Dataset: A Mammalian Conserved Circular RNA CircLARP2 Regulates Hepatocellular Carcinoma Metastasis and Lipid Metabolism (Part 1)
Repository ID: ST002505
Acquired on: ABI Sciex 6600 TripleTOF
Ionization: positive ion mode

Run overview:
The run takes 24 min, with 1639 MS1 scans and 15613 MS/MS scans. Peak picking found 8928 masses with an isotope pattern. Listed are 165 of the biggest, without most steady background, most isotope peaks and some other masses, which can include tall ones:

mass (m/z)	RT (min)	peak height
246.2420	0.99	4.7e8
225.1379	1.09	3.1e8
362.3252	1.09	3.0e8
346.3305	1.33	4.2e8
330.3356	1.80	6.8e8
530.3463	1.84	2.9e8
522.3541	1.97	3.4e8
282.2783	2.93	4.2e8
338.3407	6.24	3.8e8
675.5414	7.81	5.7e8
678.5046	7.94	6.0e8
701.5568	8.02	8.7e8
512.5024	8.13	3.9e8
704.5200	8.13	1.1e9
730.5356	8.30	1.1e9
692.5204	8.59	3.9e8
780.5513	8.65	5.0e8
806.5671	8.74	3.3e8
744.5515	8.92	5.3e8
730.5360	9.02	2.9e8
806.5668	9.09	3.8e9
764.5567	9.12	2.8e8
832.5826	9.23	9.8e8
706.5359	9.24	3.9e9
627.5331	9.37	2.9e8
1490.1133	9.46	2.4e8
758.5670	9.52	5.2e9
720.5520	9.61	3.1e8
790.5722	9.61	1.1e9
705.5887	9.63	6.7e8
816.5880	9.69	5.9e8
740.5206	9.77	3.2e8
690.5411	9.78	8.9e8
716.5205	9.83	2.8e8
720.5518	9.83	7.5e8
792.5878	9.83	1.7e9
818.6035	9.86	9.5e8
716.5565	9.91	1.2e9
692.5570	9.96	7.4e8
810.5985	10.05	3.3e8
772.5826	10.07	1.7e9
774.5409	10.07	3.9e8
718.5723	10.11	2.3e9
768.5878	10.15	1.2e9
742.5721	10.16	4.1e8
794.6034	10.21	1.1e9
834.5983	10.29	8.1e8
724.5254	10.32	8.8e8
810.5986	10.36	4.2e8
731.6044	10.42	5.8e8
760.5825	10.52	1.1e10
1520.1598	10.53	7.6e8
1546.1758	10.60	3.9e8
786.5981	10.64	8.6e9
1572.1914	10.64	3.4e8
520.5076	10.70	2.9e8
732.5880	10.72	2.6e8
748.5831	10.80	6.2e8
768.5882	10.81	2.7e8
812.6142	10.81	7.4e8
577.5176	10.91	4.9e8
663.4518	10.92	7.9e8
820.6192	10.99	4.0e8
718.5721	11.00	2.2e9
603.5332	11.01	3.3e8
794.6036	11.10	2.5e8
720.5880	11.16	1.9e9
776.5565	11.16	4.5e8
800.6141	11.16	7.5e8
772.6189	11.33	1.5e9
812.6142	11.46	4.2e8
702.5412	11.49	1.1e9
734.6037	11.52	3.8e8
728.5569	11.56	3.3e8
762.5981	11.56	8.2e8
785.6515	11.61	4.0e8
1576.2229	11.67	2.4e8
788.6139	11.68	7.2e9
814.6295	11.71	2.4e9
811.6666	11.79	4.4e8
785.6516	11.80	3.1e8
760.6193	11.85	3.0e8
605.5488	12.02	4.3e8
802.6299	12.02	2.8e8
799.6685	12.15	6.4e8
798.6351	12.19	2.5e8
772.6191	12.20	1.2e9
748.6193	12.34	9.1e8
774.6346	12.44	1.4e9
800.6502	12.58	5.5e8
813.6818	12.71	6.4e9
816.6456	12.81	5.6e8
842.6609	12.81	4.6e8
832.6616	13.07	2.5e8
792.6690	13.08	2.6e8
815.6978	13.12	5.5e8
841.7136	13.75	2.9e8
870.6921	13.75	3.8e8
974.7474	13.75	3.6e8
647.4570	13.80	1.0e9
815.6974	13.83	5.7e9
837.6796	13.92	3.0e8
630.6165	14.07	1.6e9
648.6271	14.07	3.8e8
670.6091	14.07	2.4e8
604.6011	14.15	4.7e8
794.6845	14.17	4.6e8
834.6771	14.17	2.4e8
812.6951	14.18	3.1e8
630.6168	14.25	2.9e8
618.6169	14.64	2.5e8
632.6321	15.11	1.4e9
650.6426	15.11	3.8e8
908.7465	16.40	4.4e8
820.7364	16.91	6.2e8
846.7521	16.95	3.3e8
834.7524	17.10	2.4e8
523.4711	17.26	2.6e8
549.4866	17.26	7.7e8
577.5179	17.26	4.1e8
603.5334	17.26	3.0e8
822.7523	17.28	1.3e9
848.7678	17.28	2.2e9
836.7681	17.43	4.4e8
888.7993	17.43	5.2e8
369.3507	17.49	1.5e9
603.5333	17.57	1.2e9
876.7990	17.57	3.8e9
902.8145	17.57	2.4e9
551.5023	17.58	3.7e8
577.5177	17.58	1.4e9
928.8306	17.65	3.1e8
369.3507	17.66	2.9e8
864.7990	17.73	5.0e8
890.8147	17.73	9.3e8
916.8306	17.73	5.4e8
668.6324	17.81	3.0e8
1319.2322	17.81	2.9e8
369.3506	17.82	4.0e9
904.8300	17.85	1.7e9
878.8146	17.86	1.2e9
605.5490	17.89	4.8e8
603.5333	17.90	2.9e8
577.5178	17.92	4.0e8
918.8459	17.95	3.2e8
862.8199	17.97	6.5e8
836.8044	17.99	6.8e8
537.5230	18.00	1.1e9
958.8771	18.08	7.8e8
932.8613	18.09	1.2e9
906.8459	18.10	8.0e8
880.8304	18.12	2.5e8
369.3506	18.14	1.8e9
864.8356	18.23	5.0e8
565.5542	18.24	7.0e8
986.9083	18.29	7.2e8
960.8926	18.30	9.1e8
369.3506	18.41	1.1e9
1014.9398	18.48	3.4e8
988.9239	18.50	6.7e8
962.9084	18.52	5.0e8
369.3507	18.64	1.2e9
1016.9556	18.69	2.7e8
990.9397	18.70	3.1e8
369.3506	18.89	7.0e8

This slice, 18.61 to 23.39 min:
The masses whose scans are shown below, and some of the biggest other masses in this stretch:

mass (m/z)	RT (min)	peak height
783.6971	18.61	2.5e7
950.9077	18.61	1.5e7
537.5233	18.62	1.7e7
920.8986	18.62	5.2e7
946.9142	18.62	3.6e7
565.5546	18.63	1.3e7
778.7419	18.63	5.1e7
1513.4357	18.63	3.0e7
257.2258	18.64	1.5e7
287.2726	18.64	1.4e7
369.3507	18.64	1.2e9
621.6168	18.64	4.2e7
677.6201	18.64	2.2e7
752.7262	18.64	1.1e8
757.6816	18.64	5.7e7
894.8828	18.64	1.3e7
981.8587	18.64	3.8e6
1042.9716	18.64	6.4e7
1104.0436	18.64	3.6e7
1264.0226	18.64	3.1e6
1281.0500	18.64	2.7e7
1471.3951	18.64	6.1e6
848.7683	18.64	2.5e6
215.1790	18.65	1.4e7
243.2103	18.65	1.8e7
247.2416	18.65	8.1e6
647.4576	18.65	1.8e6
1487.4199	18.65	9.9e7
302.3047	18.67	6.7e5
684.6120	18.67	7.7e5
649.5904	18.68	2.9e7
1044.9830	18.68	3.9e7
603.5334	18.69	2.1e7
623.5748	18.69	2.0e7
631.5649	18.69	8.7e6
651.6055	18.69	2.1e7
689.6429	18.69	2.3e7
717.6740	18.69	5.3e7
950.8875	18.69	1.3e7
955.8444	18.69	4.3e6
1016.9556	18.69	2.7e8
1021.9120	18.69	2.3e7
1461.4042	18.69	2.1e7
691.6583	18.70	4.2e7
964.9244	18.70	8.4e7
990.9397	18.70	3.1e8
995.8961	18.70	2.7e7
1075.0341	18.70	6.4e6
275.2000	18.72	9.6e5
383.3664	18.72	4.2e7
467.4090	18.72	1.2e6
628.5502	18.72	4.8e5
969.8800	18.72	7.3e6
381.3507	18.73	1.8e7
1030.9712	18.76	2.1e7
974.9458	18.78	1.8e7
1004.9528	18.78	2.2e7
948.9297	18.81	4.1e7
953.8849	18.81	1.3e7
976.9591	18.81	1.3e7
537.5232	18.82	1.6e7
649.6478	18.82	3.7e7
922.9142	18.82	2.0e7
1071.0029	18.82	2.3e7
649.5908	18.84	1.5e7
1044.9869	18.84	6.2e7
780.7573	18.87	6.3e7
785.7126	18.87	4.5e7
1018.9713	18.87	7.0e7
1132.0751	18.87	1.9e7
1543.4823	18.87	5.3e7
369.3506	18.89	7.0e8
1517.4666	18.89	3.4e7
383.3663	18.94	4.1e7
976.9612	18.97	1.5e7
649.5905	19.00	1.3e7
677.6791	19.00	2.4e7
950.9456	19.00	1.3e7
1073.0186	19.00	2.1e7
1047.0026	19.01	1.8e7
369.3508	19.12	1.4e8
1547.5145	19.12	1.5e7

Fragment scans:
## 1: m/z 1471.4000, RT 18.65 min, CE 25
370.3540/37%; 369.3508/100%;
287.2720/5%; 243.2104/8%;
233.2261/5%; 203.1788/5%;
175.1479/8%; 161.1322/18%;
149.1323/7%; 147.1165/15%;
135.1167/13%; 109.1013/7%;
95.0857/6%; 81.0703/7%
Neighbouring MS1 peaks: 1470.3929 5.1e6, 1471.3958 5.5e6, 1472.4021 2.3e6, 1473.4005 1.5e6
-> Small ions: 161.1322 C12H17+, 149.1323 C11H17+, 147.1165 C11H15+, 135.1167 C10H15+, 109.1013 C8H13+, 95.0857 C7H11+, 81.0703 C6H9+. No confident formula. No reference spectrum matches.

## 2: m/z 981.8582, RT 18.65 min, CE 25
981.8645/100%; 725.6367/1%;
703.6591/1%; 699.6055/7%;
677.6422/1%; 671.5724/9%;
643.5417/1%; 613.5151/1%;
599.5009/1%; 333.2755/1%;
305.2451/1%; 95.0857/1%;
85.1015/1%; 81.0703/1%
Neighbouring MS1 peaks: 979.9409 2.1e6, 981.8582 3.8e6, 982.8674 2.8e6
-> Best ion formula, uncertain: C62H118KO5+.
Annotated peaks: 81.0703 C6H9+; 85.1015 C6H13+; 95.0857 C7H11+; 643.5417 C40H76KO3+; 671.5724 C42H80KO3+; 699.6055 C44H84KO3+; 703.6591 C46H87O4+; 981.8645 C62H118KO5+ (precursor)

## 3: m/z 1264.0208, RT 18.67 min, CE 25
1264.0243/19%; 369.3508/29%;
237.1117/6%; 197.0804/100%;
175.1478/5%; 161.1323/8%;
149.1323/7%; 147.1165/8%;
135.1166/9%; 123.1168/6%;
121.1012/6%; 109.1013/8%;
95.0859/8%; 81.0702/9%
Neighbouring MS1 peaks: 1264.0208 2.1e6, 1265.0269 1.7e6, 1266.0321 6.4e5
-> Small ions: 161.1323 C12H17+, 149.1323 C11H17+, 147.1165 C11H15+, 135.1166 C10H15+, 123.1168 C9H15+, 121.1012 C9H13+, 109.1013 C8H13+, 95.0859 C7H11+, 81.0702 C6H9+. No confident formula. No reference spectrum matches.

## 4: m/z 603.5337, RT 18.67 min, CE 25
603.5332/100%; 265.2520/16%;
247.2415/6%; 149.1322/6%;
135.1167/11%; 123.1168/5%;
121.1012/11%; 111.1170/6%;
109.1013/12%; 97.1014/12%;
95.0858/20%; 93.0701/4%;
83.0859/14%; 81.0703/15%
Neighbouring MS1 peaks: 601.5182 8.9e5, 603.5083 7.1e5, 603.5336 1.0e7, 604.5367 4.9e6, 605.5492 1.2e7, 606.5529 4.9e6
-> Composition C39H71O4+; not identified further. Class: Glycerolipids.
Annotated peaks: 81.0703 C6H9+; 83.0859 C6H11+; 93.0701 C7H9+; 95.0858 C7H11+; 97.1014 C7H13+; 109.1013 C8H13+; 111.1170 C8H15+; 121.1012 C9H13+; 123.1168 C9H15+; 135.1167 C10H15+; 149.1322 C11H17+; 247.2415 C18H31+; 265.2520 C18H33O+; 603.5332 C39H71O4+ (precursor)

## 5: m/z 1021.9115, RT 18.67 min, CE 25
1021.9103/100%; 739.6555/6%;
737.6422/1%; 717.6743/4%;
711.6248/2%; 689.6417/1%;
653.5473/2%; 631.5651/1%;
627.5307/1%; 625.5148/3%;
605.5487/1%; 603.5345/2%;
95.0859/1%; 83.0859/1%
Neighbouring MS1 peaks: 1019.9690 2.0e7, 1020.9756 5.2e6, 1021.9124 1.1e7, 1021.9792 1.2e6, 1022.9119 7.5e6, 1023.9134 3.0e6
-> Composition C65H122NaO6+; not identified further. A better scan would help confirm this.
Annotated peaks: 83.0859 C6H11+; 95.0859 C7H11+; 627.5307 C39H72NaO4+; 653.5473 C41H74NaO4+; 689.6417 C43H86NaO4+; 711.6248 C45H84NaO4+; 737.6422 C47H86NaO4+; 1021.9103 C65H122NaO6+ (precursor)

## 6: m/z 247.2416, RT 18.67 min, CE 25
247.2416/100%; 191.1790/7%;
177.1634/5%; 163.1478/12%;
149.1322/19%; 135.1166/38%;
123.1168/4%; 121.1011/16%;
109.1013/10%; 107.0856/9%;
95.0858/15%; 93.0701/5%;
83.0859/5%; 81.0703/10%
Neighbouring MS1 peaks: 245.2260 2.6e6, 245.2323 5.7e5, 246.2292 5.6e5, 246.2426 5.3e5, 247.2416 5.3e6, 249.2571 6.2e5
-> Composition C18H31+; not identified further.
Annotated peaks: 81.0703 C6H9+; 83.0859 C6H11+; 93.0701 C7H9+; 95.0858 C7H11+; 107.0856 C8H11+; 109.1013 C8H13+; 121.1011 C9H13+; 123.1168 C9H15+; 135.1166 C10H15+; 149.1322 C11H17+; 163.1478 C12H19+; 177.1634 C13H21+; 191.1790 C14H23+; 247.2416 C18H31+ (precursor)

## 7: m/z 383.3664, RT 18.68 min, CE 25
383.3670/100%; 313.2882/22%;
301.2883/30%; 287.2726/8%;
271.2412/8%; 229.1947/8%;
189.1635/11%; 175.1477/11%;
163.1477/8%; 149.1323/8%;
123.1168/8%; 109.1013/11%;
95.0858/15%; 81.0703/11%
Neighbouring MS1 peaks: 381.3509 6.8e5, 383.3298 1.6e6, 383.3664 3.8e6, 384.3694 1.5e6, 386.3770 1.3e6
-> Composition C28H47+; not identified further. Class: Steroids and steroid derivatives.
Annotated peaks: 81.0703 C6H9+; 95.0858 C7H11+; 109.1013 C8H13+; 123.1168 C9H15+; 149.1323 C11H17+; 163.1477 C12H19+; 175.1477 C13H19+; 189.1635 C14H21+; 229.1947 C17H25+; 271.2412 C20H31+; 287.2726 C21H35+; 301.2883 C22H37+; 313.2882 C23H37+; 383.3670 C28H47+ (precursor)

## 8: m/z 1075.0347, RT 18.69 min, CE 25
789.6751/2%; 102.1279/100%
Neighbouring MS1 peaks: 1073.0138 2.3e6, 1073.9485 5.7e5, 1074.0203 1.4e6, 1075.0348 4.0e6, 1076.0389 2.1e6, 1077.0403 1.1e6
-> Best ion formula, uncertain: C69H136NO6+.

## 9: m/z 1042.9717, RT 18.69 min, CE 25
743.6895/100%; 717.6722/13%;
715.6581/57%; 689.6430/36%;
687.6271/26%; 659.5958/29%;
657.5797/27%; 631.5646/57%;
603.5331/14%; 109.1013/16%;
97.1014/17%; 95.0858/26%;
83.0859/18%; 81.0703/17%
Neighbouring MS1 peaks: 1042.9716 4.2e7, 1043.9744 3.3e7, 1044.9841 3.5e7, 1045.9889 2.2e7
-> Best ion formula, uncertain: C67H128NO6+.
Annotated peaks: 81.0703 C6H9+; 83.0859 C6H11+; 95.0858 C7H11+; 97.1014 C7H13+; 109.1013 C8H13+; 603.5331 C39H71O4+; 631.5646 C41H75O4+; 659.5958 C43H79O4+; 687.6271 C45H83O4+; 689.6430 C45H85O4+; 715.6581 C47H87O4+; 743.6895 C49H91O4+

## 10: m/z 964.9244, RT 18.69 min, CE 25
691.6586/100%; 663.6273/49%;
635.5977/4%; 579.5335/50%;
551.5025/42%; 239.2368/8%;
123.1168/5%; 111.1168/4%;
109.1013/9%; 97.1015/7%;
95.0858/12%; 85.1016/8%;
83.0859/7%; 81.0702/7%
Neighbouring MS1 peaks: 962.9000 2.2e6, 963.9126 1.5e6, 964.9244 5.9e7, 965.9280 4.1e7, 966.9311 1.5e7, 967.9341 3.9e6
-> Lipid: TG 58:0 (C61H118O6, [M+NH4]+). Sum composition; the individual chains are not resolved.
Annotated peaks: 81.0702 C6H9+; 83.0859 C6H11+; 85.1016 C6H13+; 95.0858 C7H11+; 97.1015 C7H13+; 109.1013 C8H13+; 123.1168 C9H15+; 239.2368 C16H31O+; 551.5025 C35H67O4+; 579.5335 C37H71O4+; 663.6273 C43H83O4+; 691.6586 C45H87O4+

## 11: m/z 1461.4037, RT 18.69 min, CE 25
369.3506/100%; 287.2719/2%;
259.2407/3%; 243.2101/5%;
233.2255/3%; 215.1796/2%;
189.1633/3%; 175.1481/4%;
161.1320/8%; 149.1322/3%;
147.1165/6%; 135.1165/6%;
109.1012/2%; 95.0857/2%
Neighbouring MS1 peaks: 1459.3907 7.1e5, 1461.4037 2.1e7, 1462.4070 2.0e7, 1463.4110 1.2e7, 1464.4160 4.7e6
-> Small ions: 147.1165 C11H15+, 135.1165 C10H15+. No confident formula. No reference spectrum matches.

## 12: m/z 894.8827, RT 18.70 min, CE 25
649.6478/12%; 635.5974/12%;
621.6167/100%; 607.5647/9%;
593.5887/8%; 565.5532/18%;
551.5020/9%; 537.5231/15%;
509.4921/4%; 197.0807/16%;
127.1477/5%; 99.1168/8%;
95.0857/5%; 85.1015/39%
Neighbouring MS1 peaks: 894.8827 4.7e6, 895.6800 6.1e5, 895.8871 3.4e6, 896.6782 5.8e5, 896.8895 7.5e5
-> Best ion formula, uncertain: C57H116NO5+.
Annotated peaks: 85.1015 C6H13+; 95.0857 C7H11+; 99.1168 C7H15+; 127.1477 C9H19+; 509.4921 C33H65O3+; 537.5231 C35H69O3+; 593.5887 C39H77O3+; 621.6167 C41H81O3+; 649.6478 C43H85O3+

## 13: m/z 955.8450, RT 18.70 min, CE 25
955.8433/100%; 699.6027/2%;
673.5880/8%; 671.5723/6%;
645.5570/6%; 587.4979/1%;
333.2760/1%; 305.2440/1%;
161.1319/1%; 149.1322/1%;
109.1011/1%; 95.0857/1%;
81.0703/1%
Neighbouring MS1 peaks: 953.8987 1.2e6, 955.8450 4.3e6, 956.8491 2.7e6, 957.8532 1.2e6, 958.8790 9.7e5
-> Small ions: 149.1322 C11H17+, 109.1011 C8H13+, 95.0857 C7H11+, 81.0703 C6H9+. No confident formula. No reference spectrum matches.

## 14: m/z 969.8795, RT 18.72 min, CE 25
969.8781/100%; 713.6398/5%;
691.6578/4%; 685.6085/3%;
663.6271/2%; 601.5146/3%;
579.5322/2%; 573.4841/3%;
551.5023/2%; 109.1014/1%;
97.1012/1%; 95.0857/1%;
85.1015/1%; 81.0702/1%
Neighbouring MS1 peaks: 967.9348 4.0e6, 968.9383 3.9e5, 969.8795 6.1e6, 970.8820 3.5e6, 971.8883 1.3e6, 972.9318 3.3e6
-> Appears at about the same time as scan 10, and together they fit one molecule, C61H118O6, as [M+NH4]+ there and [M+Na]+ here. That would make the ion C61H118NaO6+.
Annotated peaks: 81.0702 C6H9+; 85.1015 C6H13+; 95.0857 C7H11+; 97.1012 C7H13+; 109.1014 C8H13+; 573.4841 C35H66NaO4+; 579.5322 C35H72NaO4+; 691.6578 C43H88NaO4+; 969.8781 C61H118NaO6+ (precursor)

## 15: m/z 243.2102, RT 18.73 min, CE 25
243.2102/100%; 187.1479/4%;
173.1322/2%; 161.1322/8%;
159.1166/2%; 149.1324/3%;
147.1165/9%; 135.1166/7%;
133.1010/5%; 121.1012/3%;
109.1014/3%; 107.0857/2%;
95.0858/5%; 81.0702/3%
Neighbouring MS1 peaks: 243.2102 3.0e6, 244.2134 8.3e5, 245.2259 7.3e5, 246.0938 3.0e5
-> Composition C18H27+; not identified further.
Annotated peaks: 81.0702 C6H9+; 95.0858 C7H11+; 107.0857 C8H11+; 109.1014 C8H13+; 121.1012 C9H13+; 133.1010 C10H13+; 135.1166 C10H15+; 147.1165 C11H15+; 149.1324 C11H17+; 159.1166 C12H15+; 161.1322 C12H17+; 173.1322 C13H17+; 187.1479 C14H19+; 243.2102 C18H27+ (precursor)

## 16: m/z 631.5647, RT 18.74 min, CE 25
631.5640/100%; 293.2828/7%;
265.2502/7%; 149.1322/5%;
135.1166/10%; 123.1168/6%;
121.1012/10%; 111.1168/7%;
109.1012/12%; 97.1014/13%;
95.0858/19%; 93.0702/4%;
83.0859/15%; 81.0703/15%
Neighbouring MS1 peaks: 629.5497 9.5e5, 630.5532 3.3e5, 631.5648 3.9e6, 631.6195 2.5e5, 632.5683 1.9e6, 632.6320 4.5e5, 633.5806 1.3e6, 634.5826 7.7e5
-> Composition C41H75O4+; not identified further. Class: Glycerolipids.
Annotated peaks: 81.0703 C6H9+; 83.0859 C6H11+; 93.0702 C7H9+; 95.0858 C7H11+; 97.1014 C7H13+; 109.1012 C8H13+; 111.1168 C8H15+; 121.1012 C9H13+; 123.1168 C9H15+; 135.1166 C10H15+; 149.1322 C11H17+; 631.5640 C41H75O4+ (precursor)

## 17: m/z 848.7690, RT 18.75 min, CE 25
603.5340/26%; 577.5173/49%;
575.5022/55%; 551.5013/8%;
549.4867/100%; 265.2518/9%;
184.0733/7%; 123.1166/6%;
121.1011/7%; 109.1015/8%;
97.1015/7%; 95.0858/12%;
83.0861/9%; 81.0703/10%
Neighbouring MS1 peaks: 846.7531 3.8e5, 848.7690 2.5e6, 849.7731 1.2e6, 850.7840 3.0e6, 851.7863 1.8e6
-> [M+NH4]+ of TG 50:2, C53H98O6 (rule-based lipid annotation).
Annotated peaks: 81.0703 C6H9+; 83.0861 C6H11+; 95.0858 C7H11+; 97.1015 C7H13+; 109.1015 C8H13+; 121.1011 C9H13+; 123.1166 C9H15+; 265.2518 C18H33O+; 549.4867 C35H65O4+; 575.5022 C37H67O4+; 603.5340 C39H71O4+

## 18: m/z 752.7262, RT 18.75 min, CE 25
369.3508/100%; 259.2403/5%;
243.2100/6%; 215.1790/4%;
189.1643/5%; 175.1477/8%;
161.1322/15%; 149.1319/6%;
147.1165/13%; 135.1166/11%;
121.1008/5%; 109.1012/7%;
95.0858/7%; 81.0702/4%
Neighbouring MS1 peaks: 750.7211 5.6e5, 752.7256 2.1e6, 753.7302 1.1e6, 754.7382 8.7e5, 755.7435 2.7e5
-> CE 24:1, C51H90O2, [M+NH4]+; cholesteryl ester by its class-specific fragments.
Annotated peaks: 81.0702 C6H9+; 95.0858 C7H11+; 109.1012 C8H13+; 121.1008 C9H13+; 135.1166 C10H15+; 147.1165 C11H15+; 149.1319 C11H17+; 161.1322 C12H17+; 175.1477 C13H19+; 189.1643 C14H21+; 215.1790 C16H23+; 243.2100 C18H27+; 369.3508 C27H45+

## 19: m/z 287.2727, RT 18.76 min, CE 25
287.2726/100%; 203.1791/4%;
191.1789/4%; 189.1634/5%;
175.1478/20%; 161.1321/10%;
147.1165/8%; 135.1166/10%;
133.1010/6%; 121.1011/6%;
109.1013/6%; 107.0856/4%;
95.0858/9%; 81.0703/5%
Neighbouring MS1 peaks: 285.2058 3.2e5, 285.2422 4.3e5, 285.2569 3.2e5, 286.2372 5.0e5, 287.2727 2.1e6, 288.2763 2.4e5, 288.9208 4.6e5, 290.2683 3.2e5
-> Composition C21H35+; not identified further.
Annotated peaks: 81.0703 C6H9+; 95.0858 C7H11+; 107.0856 C8H11+; 109.1013 C8H13+; 121.1011 C9H13+; 133.1010 C10H13+; 135.1166 C10H15+; 147.1165 C11H15+; 161.1321 C12H17+; 175.1478 C13H19+; 189.1634 C14H21+; 191.1789 C14H23+; 203.1791 C15H23+; 287.2726 C21H35+ (precursor)

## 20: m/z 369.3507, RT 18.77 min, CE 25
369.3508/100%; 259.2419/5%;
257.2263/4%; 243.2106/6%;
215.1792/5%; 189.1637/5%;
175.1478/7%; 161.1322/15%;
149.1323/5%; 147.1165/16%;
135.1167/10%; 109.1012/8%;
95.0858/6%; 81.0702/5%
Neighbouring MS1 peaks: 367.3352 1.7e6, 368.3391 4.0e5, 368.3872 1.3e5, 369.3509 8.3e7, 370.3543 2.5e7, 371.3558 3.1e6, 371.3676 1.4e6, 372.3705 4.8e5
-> Composition C27H45+; not identified further. Class: Steroids and steroid derivatives.
Annotated peaks: 81.0702 C6H9+; 95.0858 C7H11+; 109.1012 C8H13+; 135.1167 C10H15+; 147.1165 C11H15+; 149.1323 C11H17+; 161.1322 C12H17+; 175.1478 C13H19+; 189.1637 C14H21+; 215.1792 C16H23+; 243.2106 C18H27+; 257.2263 C19H29+; 259.2419 C19H31+; 369.3508 C27H45+ (precursor)

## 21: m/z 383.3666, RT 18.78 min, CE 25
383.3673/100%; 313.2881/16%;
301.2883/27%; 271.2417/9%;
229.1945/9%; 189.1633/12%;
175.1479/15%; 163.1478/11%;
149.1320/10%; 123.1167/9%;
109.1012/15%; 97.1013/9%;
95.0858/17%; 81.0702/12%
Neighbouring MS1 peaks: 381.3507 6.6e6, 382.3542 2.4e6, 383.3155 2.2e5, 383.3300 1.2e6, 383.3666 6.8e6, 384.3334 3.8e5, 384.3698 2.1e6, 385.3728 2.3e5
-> Composition C28H47+; not identified further. Class: Steroids and steroid derivatives.
Annotated peaks: 81.0702 C6H9+; 95.0858 C7H11+; 97.1013 C7H13+; 109.1012 C8H13+; 123.1167 C9H15+; 149.1320 C11H17+; 163.1478 C12H19+; 175.1479 C13H19+; 189.1633 C14H21+; 229.1945 C17H25+; 271.2417 C20H31+; 301.2883 C22H37+; 383.3673 C28H47+ (precursor)

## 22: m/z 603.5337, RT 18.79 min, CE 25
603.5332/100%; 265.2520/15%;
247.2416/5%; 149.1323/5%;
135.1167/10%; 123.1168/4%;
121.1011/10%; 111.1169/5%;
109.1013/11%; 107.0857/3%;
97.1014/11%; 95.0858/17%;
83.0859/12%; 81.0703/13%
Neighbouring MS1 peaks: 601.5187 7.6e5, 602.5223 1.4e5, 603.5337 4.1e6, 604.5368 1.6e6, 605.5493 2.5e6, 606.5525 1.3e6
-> Composition C39H71O4+; not identified further. Class: Glycerolipids.
Annotated peaks: 81.0703 C6H9+; 83.0859 C6H11+; 95.0858 C7H11+; 97.1014 C7H13+; 107.0857 C8H11+; 109.1013 C8H13+; 111.1169 C8H15+; 121.1011 C9H13+; 123.1168 C9H15+; 135.1167 C10H15+; 149.1323 C11H17+; 247.2416 C18H31+; 265.2520 C18H33O+; 603.5332 C39H71O4+ (precursor)

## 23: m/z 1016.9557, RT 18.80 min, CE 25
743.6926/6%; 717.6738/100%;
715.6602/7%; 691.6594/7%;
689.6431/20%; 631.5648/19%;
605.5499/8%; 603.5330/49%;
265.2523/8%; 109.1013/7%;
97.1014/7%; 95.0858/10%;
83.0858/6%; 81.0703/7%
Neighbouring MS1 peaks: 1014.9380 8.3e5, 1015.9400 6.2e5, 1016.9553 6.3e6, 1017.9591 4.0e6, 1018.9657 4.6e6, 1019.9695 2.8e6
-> triacylglycerol; TG 62:2; C65H122O6; [M+NH4]+.
Annotated peaks: 81.0703 C6H9+; 83.0858 C6H11+; 95.0858 C7H11+; 97.1014 C7H13+; 109.1013 C8H13+; 265.2523 C18H33O+; 605.5499 C39H73O4+; 631.5648 C41H75O4+; 689.6431 C45H85O4+; 691.6594 C45H87O4+; 715.6602 C47H87O4+; 717.6738 C47H89O4+; 743.6926 C49H91O4+

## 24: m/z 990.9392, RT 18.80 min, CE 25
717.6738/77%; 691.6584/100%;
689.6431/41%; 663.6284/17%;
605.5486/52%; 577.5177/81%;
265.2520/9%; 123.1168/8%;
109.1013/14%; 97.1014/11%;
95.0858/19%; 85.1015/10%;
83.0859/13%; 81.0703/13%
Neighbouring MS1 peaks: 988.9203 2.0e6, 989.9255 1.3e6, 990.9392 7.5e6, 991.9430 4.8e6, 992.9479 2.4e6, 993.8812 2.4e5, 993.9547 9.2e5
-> Lipid: TG 60:1 (C63H120O6, [M+NH4]+).
Annotated peaks: 81.0703 C6H9+; 83.0859 C6H11+; 85.1015 C6H13+; 95.0858 C7H11+; 97.1014 C7H13+; 109.1013 C8H13+; 123.1168 C9H15+; 265.2520 C18H33O+; 577.5177 C37H69O4+; 663.6284 C43H83O4+; 689.6431 C45H85O4+; 691.6584 C45H87O4+; 717.6738 C47H89O4+

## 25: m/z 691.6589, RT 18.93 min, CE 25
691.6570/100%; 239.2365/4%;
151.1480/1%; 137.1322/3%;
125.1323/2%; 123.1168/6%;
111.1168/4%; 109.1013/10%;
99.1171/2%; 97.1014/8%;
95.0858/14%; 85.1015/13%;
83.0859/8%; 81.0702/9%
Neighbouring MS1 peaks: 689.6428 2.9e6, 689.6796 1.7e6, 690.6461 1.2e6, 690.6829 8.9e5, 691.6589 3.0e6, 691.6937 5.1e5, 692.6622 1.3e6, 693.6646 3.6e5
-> This mass peaks at the same time as that of scan 10, which has this ion among its fragments, so it may be a piece broken off in the ion source. Going by this scan only: Formula only (level 4): ion C45H87O4+; adduct uncertain.
Annotated peaks: 81.0702 C6H9+; 83.0859 C6H11+; 85.1015 C6H13+; 95.0858 C7H11+; 97.1014 C7H13+; 99.1171 C7H15+; 109.1013 C8H13+; 111.1168 C8H15+; 123.1168 C9H15+; 125.1323 C9H17+; 137.1322 C10H17+; 151.1480 C11H19+; 239.2365 C16H31O+; 691.6570 C45H87O4+ (precursor)

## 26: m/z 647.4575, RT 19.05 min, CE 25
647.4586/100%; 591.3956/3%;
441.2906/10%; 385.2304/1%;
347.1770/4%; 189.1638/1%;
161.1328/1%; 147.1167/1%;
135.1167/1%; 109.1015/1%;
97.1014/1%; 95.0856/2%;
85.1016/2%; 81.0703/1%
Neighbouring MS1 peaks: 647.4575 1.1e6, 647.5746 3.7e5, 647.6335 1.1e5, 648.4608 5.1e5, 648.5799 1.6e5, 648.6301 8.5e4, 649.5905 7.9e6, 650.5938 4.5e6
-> Ion C42H64O3P+, likely [M+H]+ of C42H63O3P; structure open.
Annotated peaks: 81.0703 C6H9+; 85.1016 C6H13+; 95.0856 C7H11+; 97.1014 C7H13+; 109.1015 C8H13+; 135.1167 C10H15+; 147.1167 C11H15+; 161.1328 C12H17+; 189.1638 C14H21+; 347.1770 C20H28O3P+; 591.3956 C38H56O3P+; 647.4586 C42H64O3P+ (precursor)

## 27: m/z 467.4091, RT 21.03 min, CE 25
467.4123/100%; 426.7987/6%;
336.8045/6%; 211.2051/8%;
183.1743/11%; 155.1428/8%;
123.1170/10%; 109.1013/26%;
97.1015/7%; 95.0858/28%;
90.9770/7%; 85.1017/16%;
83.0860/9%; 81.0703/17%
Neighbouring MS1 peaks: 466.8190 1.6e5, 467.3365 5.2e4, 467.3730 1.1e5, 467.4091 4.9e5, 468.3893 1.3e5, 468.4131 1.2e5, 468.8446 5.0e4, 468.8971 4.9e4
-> Best ion formula, uncertain: C29H55O4+.
Annotated peaks: 81.0703 C6H9+; 83.0860 C6H11+; 85.1017 C6H13+; 95.0858 C7H11+; 97.1015 C7H13+; 109.1013 C8H13+; 123.1170 C9H15+; 155.1428 C10H19O+; 183.1743 C12H23O+; 211.2051 C14H27O+; 467.4123 C29H55O4+ (precursor)

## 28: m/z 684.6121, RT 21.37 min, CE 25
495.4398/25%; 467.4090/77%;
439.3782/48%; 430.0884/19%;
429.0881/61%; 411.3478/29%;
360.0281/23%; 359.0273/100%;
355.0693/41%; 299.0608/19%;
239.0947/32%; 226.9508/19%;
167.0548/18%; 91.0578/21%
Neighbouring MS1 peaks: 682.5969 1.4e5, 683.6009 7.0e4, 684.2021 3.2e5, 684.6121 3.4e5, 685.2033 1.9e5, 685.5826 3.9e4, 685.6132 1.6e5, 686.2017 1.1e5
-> Reads as siloxane background ion.

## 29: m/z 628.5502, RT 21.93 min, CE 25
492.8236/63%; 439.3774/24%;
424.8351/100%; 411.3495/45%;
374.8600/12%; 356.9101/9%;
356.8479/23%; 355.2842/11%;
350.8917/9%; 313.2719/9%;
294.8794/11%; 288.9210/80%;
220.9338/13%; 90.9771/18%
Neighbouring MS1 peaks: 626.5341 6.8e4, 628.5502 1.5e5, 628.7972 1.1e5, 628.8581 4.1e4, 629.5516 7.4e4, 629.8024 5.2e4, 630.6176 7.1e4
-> Lipid: TG 34:0 (C37H70O6, [M+NH4]+).
Annotated peaks: 355.2842 C21H39O4+; 439.3774 C27H51O4+

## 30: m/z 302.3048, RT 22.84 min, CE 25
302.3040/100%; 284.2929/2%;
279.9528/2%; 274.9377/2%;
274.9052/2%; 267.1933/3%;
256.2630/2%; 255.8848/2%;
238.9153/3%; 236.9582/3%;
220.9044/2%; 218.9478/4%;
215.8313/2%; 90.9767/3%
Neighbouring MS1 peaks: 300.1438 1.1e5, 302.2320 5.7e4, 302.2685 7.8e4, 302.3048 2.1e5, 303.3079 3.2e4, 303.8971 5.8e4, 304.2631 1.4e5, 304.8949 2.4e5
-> Best ion formula, uncertain: C18H40NO2+. The call may need more than this one scan.

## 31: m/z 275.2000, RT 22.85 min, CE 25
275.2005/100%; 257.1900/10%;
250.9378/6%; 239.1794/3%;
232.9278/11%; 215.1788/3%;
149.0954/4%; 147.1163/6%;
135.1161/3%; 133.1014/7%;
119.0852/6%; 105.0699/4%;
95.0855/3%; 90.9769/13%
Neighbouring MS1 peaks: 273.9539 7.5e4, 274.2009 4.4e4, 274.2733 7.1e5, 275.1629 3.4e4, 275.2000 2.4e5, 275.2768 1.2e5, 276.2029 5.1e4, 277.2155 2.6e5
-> Composition C18H27O2+; not identified further.
Annotated peaks: 95.0855 C7H11+; 105.0699 C8H9+; 119.0852 C9H11+; 133.1014 C10H13+; 135.1161 C10H15+; 147.1163 C11H15+; 149.0954 C10H13O+; 215.1788 C16H23+; 239.1794 C18H23+; 257.1900 C18H25O+; 275.2005 C18H27O2+ (precursor)

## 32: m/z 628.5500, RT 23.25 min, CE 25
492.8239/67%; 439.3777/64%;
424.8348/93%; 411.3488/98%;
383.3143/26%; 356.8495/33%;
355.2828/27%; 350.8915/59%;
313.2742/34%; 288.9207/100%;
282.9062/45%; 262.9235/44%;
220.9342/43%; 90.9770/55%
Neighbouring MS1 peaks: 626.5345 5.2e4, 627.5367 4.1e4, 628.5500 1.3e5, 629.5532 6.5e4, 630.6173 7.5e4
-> Level 3: TG 34:0 | C37H70O6 | [M+NH4]+.
Annotated peaks: 313.2742 C19H37O3+; 439.3777 C27H51O4+

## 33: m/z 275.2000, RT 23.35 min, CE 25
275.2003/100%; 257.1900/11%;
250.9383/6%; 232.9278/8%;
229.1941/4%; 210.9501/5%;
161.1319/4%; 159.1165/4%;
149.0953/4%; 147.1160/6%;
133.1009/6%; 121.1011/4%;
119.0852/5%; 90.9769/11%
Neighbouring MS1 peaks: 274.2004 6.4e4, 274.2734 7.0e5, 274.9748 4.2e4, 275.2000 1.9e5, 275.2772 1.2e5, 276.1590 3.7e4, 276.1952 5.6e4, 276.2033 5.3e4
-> Composition C18H27O2+; not identified further.
Annotated peaks: 119.0852 C9H11+; 121.1011 C9H13+; 133.1009 C10H13+; 147.1160 C11H15+; 149.0953 C10H13O+; 159.1165 C12H15+; 161.1319 C12H17+; 257.1900 C18H25O+; 275.2003 C18H27O2+ (precursor)

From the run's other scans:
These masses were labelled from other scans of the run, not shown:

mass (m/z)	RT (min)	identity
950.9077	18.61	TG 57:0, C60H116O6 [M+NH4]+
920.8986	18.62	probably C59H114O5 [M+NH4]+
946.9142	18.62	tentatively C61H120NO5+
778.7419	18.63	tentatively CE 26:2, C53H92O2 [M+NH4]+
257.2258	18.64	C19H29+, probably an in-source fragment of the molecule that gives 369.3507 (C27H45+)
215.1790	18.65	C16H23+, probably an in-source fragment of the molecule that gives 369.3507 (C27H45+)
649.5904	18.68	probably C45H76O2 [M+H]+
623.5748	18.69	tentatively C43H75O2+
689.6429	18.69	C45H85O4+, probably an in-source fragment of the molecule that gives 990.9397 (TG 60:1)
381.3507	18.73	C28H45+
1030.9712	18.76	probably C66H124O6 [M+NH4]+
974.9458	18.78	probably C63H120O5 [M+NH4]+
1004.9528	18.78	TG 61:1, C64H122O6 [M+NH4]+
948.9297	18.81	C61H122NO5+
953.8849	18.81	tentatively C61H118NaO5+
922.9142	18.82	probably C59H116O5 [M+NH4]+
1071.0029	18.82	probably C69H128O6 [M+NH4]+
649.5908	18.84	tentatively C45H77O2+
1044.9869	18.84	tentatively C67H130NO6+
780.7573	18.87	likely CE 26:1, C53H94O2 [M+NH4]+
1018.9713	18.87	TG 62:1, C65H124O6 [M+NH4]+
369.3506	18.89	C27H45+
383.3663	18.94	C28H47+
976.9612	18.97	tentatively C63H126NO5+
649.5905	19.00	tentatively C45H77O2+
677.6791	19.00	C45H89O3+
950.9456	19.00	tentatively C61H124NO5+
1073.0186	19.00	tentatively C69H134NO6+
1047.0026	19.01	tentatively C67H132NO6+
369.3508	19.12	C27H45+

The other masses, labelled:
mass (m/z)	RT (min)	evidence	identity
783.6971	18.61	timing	probably [M+Na]+ of the molecule that gives 778.7419 (tentatively CE 26:2)
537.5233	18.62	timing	probably an in-source fragment of the molecule that gives 894.8828 (tentatively C57H116NO5+)
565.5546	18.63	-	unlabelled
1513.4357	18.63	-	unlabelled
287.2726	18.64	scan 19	C21H35+
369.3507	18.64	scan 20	C27H45+
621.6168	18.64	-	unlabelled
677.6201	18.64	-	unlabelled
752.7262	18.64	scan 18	CE 24:1, C51H90O2 [M+NH4]+
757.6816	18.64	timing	probably [M+Na]+ of the molecule that gives 752.7262 (CE 24:1)
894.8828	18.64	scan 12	tentatively C57H116NO5+
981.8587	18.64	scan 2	tentatively C62H118KO5+
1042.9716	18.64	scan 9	tentatively C67H128NO6+
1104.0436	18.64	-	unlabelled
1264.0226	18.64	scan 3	unlabelled
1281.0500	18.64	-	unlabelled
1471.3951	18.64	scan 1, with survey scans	probably an isotope peak of 1470.3945
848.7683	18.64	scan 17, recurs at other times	TG 50:2, C53H98O6 [M+NH4]+ (perhaps background, or a peak's tail)
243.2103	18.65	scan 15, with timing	C18H27+, probably an in-source fragment of the molecule that gives 369.3507 (C27H45+)
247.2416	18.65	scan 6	C18H31+
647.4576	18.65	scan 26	probably C42H63O3P [M+H]+
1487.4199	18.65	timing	probably [2M+NH4]+ of the molecule that gives 752.7262 (CE 24:1)
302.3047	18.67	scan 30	tentatively C18H40NO2+
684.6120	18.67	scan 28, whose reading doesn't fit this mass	unlabelled
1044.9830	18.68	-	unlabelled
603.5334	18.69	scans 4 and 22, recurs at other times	C39H71O4+ (perhaps background, or a peak's tail)
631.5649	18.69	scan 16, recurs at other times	C41H75O4+ (perhaps background, or a peak's tail)
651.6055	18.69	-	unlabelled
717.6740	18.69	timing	probably an in-source fragment of the molecule that gives 990.9397 (TG 60:1)
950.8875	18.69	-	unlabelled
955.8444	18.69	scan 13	unlabelled
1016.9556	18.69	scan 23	TG 62:2, C65H122O6 [M+NH4]+
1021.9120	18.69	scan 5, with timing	probably [M+Na]+ of the molecule that gives 1016.9556 (TG 62:2)
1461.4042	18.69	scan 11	unlabelled
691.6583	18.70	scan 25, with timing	C45H87O4+, probably an in-source fragment of the molecule that gives 990.9397 (TG 60:1)
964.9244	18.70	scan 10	TG 58:0, C61H118O6 [M+NH4]+
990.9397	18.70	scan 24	TG 60:1, C63H120O6 [M+NH4]+
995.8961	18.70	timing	probably [M+Na]+ of the molecule that gives 990.9397 (TG 60:1)
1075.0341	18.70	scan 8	tentatively C69H136NO6+
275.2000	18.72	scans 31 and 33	C18H27O2+
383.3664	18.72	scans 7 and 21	C28H47+
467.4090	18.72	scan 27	tentatively C29H55O4+
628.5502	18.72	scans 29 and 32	TG 34:0, C37H70O6 [M+NH4]+
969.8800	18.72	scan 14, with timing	probably [M+Na]+ of the molecule that gives 964.9244 (TG 58:0)
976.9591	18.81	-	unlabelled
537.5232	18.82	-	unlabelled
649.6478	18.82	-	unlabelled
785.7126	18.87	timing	probably [M+Na]+ of the molecule that gives 780.7573 (likely CE 26:1)
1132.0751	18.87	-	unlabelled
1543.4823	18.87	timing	probably [2M+NH4]+ of the molecule that gives 780.7573 (likely CE 26:1)
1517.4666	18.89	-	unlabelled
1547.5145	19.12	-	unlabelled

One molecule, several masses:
- At 18.63 min, 2 masses probably come from one molecule, tentatively CE 26:2 (C53H92O2): 778.7419 [M+NH4]+ and 783.6971 [M+Na]+.
- At 18.64 min, 3 masses probably come from one molecule, CE 24:1 (C51H90O2): 752.7262 [M+NH4]+, 757.6816 [M+Na]+ and 1487.4199 [2M+NH4]+.
- At 18.69 min, 2 masses probably come from one molecule, TG 62:2 (C65H122O6): 1016.9556 [M+NH4]+ and 1021.9120 [M+Na]+.
- At 18.70 min, 5 masses probably come from one molecule, TG 60:1 (C63H120O6): 990.9397 [M+NH4]+, 995.8961 [M+Na]+, 689.6429 fragment, 691.6583 fragment and 717.6740 fragment.
- At 18.70 min, 2 masses probably come from one molecule, TG 58:0 (C61H118O6): 964.9244 [M+NH4]+ and 969.8800 [M+Na]+.
- At 18.87 min, 3 masses probably come from one molecule, likely CE 26:1 (C53H94O2): 780.7573 [M+NH4]+, 785.7126 [M+Na]+ and 1543.4823 [2M+NH4]+.